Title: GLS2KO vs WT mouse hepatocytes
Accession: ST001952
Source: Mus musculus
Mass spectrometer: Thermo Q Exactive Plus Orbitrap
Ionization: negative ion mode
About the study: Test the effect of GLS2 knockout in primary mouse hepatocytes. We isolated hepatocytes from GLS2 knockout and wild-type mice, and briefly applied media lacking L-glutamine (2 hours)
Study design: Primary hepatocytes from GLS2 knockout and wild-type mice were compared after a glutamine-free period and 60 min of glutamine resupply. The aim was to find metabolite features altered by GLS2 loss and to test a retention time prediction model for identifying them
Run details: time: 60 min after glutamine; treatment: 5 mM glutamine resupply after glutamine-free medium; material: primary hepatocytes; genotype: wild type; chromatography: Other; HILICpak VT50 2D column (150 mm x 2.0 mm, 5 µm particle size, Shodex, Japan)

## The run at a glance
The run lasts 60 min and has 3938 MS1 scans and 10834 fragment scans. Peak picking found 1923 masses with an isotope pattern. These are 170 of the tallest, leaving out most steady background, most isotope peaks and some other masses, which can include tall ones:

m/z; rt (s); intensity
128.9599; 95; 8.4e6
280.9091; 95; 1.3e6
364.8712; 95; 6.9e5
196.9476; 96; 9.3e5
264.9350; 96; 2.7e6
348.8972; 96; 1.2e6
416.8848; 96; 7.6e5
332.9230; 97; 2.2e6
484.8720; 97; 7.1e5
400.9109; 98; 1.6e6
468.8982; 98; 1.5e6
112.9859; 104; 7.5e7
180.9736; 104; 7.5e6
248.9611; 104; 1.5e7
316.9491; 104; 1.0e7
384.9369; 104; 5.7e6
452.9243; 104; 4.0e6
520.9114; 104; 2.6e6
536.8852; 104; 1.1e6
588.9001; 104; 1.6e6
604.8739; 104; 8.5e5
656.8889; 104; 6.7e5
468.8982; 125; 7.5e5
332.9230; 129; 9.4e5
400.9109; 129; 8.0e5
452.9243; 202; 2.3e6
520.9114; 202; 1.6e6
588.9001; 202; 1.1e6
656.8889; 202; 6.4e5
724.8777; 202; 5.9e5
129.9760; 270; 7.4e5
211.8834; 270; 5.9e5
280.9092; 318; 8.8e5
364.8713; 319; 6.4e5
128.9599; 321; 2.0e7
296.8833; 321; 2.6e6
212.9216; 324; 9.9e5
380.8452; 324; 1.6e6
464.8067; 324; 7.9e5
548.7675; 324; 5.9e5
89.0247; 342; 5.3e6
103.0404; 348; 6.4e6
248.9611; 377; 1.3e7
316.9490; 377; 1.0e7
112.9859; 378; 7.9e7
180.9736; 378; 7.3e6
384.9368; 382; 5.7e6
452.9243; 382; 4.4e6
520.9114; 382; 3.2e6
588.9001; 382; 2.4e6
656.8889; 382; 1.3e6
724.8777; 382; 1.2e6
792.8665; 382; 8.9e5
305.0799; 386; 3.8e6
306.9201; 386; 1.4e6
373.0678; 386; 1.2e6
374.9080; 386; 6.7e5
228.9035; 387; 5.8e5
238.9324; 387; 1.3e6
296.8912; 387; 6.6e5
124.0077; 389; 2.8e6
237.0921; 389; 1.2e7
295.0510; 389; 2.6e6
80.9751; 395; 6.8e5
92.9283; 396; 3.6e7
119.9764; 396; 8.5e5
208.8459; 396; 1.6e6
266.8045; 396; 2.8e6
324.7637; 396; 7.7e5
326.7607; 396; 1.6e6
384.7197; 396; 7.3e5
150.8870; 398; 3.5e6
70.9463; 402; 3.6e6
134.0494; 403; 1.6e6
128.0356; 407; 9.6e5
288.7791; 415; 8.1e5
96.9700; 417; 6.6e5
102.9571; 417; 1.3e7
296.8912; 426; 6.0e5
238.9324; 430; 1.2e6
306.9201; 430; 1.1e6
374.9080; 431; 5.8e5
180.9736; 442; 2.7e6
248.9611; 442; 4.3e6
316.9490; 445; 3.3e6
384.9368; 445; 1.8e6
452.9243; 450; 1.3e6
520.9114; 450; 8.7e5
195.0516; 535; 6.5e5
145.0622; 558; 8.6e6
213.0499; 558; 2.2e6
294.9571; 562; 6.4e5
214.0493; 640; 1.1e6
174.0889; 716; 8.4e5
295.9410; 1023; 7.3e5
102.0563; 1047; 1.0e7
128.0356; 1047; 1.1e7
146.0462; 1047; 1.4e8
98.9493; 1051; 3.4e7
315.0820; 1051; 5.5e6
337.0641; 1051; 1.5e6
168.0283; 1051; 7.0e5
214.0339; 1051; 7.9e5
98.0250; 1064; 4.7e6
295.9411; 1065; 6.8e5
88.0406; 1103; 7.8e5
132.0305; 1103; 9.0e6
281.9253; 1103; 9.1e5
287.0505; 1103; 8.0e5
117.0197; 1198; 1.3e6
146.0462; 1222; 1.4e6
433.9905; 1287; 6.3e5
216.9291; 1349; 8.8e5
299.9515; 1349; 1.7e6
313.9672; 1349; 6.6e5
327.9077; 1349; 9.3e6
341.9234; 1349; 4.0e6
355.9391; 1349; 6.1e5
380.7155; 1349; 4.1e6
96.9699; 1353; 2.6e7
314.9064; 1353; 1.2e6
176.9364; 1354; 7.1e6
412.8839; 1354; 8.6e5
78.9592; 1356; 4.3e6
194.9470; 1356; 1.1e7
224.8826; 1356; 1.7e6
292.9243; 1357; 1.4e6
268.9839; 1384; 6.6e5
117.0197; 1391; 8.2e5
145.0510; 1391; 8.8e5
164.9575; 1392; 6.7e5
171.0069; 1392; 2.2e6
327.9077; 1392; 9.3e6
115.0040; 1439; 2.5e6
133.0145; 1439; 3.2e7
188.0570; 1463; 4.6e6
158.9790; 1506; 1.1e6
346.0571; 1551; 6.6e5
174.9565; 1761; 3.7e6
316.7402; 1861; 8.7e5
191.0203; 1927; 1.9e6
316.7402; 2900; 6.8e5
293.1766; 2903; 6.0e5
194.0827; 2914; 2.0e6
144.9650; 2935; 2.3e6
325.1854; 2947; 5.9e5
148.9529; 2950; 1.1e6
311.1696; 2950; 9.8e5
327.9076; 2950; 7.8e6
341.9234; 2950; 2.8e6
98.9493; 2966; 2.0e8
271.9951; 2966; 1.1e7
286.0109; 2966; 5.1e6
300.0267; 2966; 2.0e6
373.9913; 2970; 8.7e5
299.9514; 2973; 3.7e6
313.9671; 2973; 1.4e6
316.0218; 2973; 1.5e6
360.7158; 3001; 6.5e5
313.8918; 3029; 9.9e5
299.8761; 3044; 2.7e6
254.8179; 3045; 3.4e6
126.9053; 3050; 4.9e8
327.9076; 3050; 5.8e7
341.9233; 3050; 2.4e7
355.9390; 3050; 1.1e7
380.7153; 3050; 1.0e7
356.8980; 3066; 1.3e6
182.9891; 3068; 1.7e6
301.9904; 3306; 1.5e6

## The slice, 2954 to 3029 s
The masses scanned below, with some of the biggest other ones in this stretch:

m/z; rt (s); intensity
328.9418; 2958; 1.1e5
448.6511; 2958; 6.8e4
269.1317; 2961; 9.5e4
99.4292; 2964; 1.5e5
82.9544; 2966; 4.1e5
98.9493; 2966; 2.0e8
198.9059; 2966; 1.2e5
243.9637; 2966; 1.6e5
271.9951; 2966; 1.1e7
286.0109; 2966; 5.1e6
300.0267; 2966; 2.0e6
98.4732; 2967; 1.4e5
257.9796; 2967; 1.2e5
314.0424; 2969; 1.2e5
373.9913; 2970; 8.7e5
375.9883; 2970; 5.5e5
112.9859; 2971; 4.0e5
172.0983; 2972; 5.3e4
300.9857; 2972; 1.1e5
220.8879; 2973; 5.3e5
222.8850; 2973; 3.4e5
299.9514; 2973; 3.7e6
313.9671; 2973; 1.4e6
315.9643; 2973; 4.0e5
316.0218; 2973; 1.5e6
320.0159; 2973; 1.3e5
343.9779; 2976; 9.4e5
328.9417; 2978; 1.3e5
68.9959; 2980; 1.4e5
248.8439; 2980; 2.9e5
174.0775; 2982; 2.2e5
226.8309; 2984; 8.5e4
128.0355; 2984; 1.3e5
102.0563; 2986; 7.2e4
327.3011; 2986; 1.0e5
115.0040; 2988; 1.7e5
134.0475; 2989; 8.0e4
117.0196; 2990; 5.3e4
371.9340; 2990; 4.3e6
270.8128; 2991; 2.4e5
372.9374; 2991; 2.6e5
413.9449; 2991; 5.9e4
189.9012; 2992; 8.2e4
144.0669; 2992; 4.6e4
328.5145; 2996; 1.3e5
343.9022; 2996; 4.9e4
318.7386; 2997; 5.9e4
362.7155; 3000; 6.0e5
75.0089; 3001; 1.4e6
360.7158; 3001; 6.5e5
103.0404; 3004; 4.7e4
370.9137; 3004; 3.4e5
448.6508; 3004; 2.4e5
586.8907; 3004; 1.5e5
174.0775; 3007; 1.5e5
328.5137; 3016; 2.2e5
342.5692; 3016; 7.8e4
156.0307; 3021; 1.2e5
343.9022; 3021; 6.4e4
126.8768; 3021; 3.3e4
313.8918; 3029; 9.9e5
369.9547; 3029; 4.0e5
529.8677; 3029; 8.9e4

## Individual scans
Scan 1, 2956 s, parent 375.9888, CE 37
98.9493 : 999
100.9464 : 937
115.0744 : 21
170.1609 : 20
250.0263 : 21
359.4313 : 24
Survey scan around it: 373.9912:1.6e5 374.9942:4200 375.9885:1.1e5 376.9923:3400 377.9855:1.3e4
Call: Reads as inorganic or metal-containing ion. (p = 0.65)

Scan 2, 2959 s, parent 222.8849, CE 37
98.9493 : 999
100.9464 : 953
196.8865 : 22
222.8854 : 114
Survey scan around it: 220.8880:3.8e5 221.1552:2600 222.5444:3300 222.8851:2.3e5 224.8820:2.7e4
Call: Reads as inorganic or metal-containing ion. (p = 0.65)

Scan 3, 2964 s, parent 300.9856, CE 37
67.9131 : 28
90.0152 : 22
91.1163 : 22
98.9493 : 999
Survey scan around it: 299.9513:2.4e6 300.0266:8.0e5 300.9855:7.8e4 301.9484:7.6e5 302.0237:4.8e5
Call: Reads as inorganic or metal-containing ion. (p = 0.65) The spectrum may be mixed.

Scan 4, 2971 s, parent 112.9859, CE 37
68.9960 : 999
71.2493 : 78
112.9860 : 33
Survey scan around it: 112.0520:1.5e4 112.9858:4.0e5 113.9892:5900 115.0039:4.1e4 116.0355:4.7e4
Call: Tentatively Trifluoroacetic acid, O=C(O)C(F)(F)F (C2HF3O2, [M-H]-). (p = 0.55). Likely class: Carboxylic acids and derivatives. This scan alone may not settle the call.
Peak formulas, by exact mass:
  68.9960 CF3- (loss of CO2)
  112.9860 C2F3O2- precursor
Candidates for C2HF3O2 [M-H]-, with the chance of each:
  Trifluoroacetic acid, O=C(O)C(F)(F)F, p=55%
  2,2-difluoro-2-hydroxyacetyl fluoride, O=C(F)C(O)(F)F, p=8%
  3,3,4-trifluorodioxetane, FC1OOC1(F)F, p=3%
  none of these, p=34%

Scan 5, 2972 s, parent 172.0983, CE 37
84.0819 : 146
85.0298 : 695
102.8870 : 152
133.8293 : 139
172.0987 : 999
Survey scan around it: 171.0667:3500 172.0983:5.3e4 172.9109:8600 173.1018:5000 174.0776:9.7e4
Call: Likely formula C8H15NO3 ([M-H]-, ion C8H14NO3-). (p = 0.85).
Peak formulas, by exact mass:
  84.0819 C5H10N- (loss of C3H4O3)
  85.0298 C4H5O2- (loss of C4H9NO)
  172.0987 C8H14NO3- precursor

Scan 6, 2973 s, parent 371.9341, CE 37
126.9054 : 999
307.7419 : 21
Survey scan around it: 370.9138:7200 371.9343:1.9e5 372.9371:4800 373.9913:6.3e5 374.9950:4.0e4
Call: Reads as inorganic or metal-containing ion. (p = 0.65)

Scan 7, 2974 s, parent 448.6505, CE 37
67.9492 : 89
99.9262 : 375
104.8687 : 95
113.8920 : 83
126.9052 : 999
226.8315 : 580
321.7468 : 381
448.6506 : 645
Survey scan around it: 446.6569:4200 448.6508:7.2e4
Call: Reads as inorganic or metal-containing ion. (p = 0.80)

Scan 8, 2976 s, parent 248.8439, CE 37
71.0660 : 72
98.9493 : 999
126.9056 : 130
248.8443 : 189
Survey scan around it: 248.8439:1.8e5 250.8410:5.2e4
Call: Reads as inorganic or metal-containing ion. (p = 0.65)

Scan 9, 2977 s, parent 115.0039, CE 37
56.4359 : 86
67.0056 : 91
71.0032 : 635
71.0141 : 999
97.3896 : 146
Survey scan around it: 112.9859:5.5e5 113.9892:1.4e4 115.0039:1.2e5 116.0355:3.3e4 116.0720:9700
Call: Ion formula C4H3O4-; adduct and structure open. (p = 1.00).
Peak formulas, by exact mass:
  71.0141 C3H3O2- (loss of CO2)

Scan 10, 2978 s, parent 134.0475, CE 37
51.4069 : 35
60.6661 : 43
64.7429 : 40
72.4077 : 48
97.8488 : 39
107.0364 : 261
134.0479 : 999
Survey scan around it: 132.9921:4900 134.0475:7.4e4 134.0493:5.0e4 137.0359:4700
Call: [M-H]- of C5H5N5, probably Adenine, Nc1nc[nH]c2ncnc1-2. This scan alone may not settle the call. (p = 0.73).
Peak formulas, by exact mass:
  107.0364 C4H3N4- (loss of HCN)
  134.0479 C5H4N5- precursor
Candidates for C5H5N5 [M-H]-, with the chance of each:
  Adenine, Nc1nc[nH]c2ncnc1-2, p=73%
  1,6-dihydroimidazo[4,5-e][1,2,4]triazepine, C1=NNC=Nc2nc[nH]c21, p=6%
  2-Aminopurine, Nc1ncc2[nH]cnc2n1, p=3%
  3H-imidazo[4,5-b]pyrazin-5-amine, Nc1cnc2nc[nH]c2n1, p=3%
  none of these, p=15%

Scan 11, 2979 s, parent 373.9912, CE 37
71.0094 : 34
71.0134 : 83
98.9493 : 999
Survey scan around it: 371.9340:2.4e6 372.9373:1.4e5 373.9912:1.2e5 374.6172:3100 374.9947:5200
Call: Reads as inorganic or metal-containing ion. (p = 0.65)

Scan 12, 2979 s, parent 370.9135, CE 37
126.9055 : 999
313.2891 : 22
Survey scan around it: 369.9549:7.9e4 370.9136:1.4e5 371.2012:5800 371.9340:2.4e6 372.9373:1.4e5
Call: Reads as inorganic or metal-containing ion. (p = 0.65)

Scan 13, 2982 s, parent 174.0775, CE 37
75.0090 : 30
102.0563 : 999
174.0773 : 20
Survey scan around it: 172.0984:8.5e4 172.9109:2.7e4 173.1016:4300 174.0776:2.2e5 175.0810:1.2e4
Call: Likely formula C7H13NO4 ([M-H]-, ion C7H12NO4-). (p = 0.98). Likely class: Carboxylic acids and derivatives.
Peak formulas, by exact mass:
  102.0563 C4H8NO2- (loss of C3H4O2)
  174.0773 C7H12NO4- precursor

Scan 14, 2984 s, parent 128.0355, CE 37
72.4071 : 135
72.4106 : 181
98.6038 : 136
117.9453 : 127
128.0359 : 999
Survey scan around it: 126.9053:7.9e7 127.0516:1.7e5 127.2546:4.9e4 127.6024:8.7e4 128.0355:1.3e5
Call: Tentative composition C5H6NO3-. This scan alone may not settle the call.

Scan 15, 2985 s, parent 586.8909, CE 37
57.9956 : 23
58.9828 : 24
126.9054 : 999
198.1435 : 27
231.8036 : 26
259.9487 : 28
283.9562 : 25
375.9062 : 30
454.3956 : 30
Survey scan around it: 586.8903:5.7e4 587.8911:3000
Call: Reads as inorganic or metal-containing ion. (p = 0.65)

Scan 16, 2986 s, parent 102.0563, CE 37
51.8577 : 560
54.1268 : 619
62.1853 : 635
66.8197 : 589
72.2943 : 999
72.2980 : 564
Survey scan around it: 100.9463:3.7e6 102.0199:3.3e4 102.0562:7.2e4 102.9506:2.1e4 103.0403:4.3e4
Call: Tentative composition C4H8NO2-. May be an in-source fragment. Some main peaks are unassigned, so the spectrum may be mixed.

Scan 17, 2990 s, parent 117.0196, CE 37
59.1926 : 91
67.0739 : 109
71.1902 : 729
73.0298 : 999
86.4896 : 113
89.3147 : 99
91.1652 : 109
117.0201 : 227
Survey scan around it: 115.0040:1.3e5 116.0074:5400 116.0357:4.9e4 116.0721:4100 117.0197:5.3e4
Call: Ion formula C4H5O4-; adduct and structure open. This scan alone may not settle the call.

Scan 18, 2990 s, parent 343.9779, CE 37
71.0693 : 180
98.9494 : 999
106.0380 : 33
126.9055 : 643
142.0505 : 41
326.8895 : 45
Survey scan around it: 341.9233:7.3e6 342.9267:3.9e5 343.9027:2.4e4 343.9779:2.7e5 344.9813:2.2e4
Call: Reads as inorganic or metal-containing ion. (p = 0.65)

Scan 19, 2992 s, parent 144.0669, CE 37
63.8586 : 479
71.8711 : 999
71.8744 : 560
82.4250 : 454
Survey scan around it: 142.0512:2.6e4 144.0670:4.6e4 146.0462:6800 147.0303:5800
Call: Ion formula C6H10NO3-; adduct and structure open. This scan alone may not settle the call. Some main peaks are unassigned, so the spectrum may be mixed.

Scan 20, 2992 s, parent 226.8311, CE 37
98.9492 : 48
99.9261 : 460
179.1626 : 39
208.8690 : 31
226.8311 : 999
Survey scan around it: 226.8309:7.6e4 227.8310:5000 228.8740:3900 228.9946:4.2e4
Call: Reads as inorganic or metal-containing ion. (p = 0.65)

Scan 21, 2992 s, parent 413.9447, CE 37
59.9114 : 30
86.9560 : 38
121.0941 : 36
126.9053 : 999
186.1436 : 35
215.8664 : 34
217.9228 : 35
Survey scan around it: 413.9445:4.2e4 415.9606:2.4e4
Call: Reads as inorganic or metal-containing ion. (p = 0.65)

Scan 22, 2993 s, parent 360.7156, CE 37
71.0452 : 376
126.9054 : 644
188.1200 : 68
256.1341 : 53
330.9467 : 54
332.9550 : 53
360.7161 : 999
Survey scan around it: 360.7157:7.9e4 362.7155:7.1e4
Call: Reads as inorganic or metal-containing ion. (p = 0.80)

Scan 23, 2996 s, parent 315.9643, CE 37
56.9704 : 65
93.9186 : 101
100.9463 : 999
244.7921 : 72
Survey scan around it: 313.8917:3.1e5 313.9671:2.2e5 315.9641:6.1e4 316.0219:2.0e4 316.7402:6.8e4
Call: Reads as inorganic or metal-containing ion. (p = 0.65)

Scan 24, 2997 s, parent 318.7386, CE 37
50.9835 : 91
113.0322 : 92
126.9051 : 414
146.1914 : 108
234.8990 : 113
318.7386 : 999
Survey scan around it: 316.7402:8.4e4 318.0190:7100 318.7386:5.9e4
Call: Reads as inorganic or metal-containing ion. (p = 0.65)

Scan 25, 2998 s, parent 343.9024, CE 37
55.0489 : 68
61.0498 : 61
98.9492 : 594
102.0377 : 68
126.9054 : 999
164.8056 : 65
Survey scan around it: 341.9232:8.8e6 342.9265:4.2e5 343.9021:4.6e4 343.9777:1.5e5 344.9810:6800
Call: Reads as inorganic or metal-containing ion. (p = 0.65) The spectrum may be mixed.

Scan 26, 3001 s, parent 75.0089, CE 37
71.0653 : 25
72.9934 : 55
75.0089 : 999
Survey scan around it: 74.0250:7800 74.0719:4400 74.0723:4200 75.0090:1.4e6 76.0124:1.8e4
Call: Ion formula C2H3O3-; adduct and structure open. This scan alone may not settle the call.

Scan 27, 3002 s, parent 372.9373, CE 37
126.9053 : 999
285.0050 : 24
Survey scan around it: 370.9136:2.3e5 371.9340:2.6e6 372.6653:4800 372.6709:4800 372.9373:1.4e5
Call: Reads as inorganic or metal-containing ion. (p = 0.65)

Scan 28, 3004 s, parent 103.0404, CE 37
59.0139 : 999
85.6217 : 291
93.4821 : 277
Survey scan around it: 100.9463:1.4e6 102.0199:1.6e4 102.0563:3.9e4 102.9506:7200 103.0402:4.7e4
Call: Ion formula C4H7O3-; adduct and structure open. This scan alone may not settle the call. (p = 0.98).
Peak formulas, by exact mass:
  59.0139 C2H3O2- (loss of C2H4O)

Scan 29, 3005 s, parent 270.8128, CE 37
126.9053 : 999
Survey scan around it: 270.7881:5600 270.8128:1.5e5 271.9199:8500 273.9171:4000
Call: Reads as inorganic or metal-containing ion. (p = 0.65)

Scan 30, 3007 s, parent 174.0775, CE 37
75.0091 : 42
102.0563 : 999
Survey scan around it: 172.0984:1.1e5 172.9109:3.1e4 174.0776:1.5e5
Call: Likely formula C7H13NO4 ([M-H]-, ion C7H12NO4-). (p = 0.94). Likely class: Carboxylic acids and derivatives.
Peak formulas, by exact mass:
  75.0091 C2H3O3- (loss of C5H9NO)
  102.0563 C4H8NO2- (loss of C3H4O2)
Candidates for C7H13NO4 [M-H]-, with the chance of each:
  Spermidic acid, O=C(O)CCCNCCC(=O)O, p=15%
  none of these, p=85%

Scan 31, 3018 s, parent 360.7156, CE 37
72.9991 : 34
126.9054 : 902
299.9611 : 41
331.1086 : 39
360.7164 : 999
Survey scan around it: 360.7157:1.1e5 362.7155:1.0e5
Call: Reads as inorganic or metal-containing ion. (p = 0.65)

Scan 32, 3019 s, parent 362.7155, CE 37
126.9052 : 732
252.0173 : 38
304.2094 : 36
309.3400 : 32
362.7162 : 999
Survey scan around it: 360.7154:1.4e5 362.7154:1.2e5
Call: Reads as inorganic or metal-containing ion. (p = 0.65)

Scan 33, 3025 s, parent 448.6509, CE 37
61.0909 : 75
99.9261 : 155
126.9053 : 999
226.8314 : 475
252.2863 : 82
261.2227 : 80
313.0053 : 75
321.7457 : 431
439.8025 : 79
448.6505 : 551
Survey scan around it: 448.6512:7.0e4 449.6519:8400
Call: Reads as inorganic or metal-containing ion. (p = 0.80)

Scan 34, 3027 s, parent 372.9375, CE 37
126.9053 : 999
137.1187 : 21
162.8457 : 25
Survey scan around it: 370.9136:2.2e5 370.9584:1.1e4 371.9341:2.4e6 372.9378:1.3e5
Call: Reads as inorganic or metal-containing ion. (p = 0.65)

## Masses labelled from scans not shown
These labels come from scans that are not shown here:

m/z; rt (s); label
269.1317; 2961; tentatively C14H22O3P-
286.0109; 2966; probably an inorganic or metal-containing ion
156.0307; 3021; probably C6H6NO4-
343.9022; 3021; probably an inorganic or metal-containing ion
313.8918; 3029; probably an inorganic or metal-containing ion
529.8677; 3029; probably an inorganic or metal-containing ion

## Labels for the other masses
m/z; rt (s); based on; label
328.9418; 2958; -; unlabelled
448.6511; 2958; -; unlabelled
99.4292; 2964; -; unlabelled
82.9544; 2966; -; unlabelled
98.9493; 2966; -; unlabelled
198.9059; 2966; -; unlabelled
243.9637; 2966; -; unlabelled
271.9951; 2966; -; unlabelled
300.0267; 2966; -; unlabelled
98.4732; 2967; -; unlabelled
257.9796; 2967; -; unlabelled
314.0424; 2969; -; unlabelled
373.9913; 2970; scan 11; probably an inorganic or metal-containing ion
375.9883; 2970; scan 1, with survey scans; probably an isotope peak of 373.9913
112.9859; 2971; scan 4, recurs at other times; tentatively Trifluoroacetic acid, C2HF3O2 [M-H]-, usually a lab contaminant (perhaps background, or a peak's tail)
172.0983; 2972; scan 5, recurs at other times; probably C8H15NO3 [M-H]- (perhaps background, or a peak's tail)
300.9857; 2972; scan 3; probably an inorganic or metal-containing ion
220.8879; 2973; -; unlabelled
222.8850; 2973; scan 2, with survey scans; probably an isotope peak of 220.8879
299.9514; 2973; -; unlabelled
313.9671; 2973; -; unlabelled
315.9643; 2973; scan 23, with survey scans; probably an isotope peak of 313.9671
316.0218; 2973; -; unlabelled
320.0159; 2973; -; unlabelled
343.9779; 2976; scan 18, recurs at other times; probably an inorganic or metal-containing ion (perhaps background, or a peak's tail)
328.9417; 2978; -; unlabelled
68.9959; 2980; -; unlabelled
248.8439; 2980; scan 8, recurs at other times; probably an inorganic or metal-containing ion (perhaps background, or a peak's tail)
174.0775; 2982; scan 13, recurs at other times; probably C7H13NO4 [M-H]- (perhaps background, or a peak's tail)
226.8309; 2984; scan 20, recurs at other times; probably an inorganic or metal-containing ion (perhaps background, or a peak's tail)
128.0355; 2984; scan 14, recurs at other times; tentatively C5H6NO3- (perhaps background, or a peak's tail)
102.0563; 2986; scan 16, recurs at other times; tentatively C4H8NO2- (the spectrum may be mixed) (perhaps background, or a peak's tail)
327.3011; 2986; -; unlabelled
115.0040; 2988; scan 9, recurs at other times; C4H3O4- (perhaps background, or a peak's tail)
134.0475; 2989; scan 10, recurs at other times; likely Adenine, C5H5N5 [M-H]- (perhaps background, or a peak's tail)
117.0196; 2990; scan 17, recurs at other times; probably C4H5O4- (perhaps background, or a peak's tail)
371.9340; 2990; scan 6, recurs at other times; probably an inorganic or metal-containing ion (perhaps background, or a peak's tail)
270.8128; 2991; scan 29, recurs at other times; probably an inorganic or metal-containing ion (perhaps background, or a peak's tail)
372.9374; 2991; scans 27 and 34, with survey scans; probably an isotope peak of 371.9340
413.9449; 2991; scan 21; probably an inorganic or metal-containing ion
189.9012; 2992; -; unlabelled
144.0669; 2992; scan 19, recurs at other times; probably C6H10NO3- (the spectrum may be mixed) (perhaps background, or a peak's tail)
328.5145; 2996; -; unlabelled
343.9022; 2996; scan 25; probably an inorganic or metal-containing ion
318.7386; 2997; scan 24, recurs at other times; probably an inorganic or metal-containing ion (perhaps background, or a peak's tail)
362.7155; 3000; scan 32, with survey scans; probably an isotope peak of 360.7158
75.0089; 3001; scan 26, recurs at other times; probably C2H3O3- (perhaps background, or a peak's tail)
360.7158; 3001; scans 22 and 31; probably an inorganic or metal-containing ion
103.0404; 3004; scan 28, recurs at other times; probably C4H7O3- (perhaps background, or a peak's tail)
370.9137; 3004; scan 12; probably an inorganic or metal-containing ion
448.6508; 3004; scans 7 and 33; probably an inorganic or metal-containing ion
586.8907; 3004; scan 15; probably an inorganic or metal-containing ion
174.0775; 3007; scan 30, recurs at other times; probably C7H13NO4 [M-H]- (perhaps background, or a peak's tail)
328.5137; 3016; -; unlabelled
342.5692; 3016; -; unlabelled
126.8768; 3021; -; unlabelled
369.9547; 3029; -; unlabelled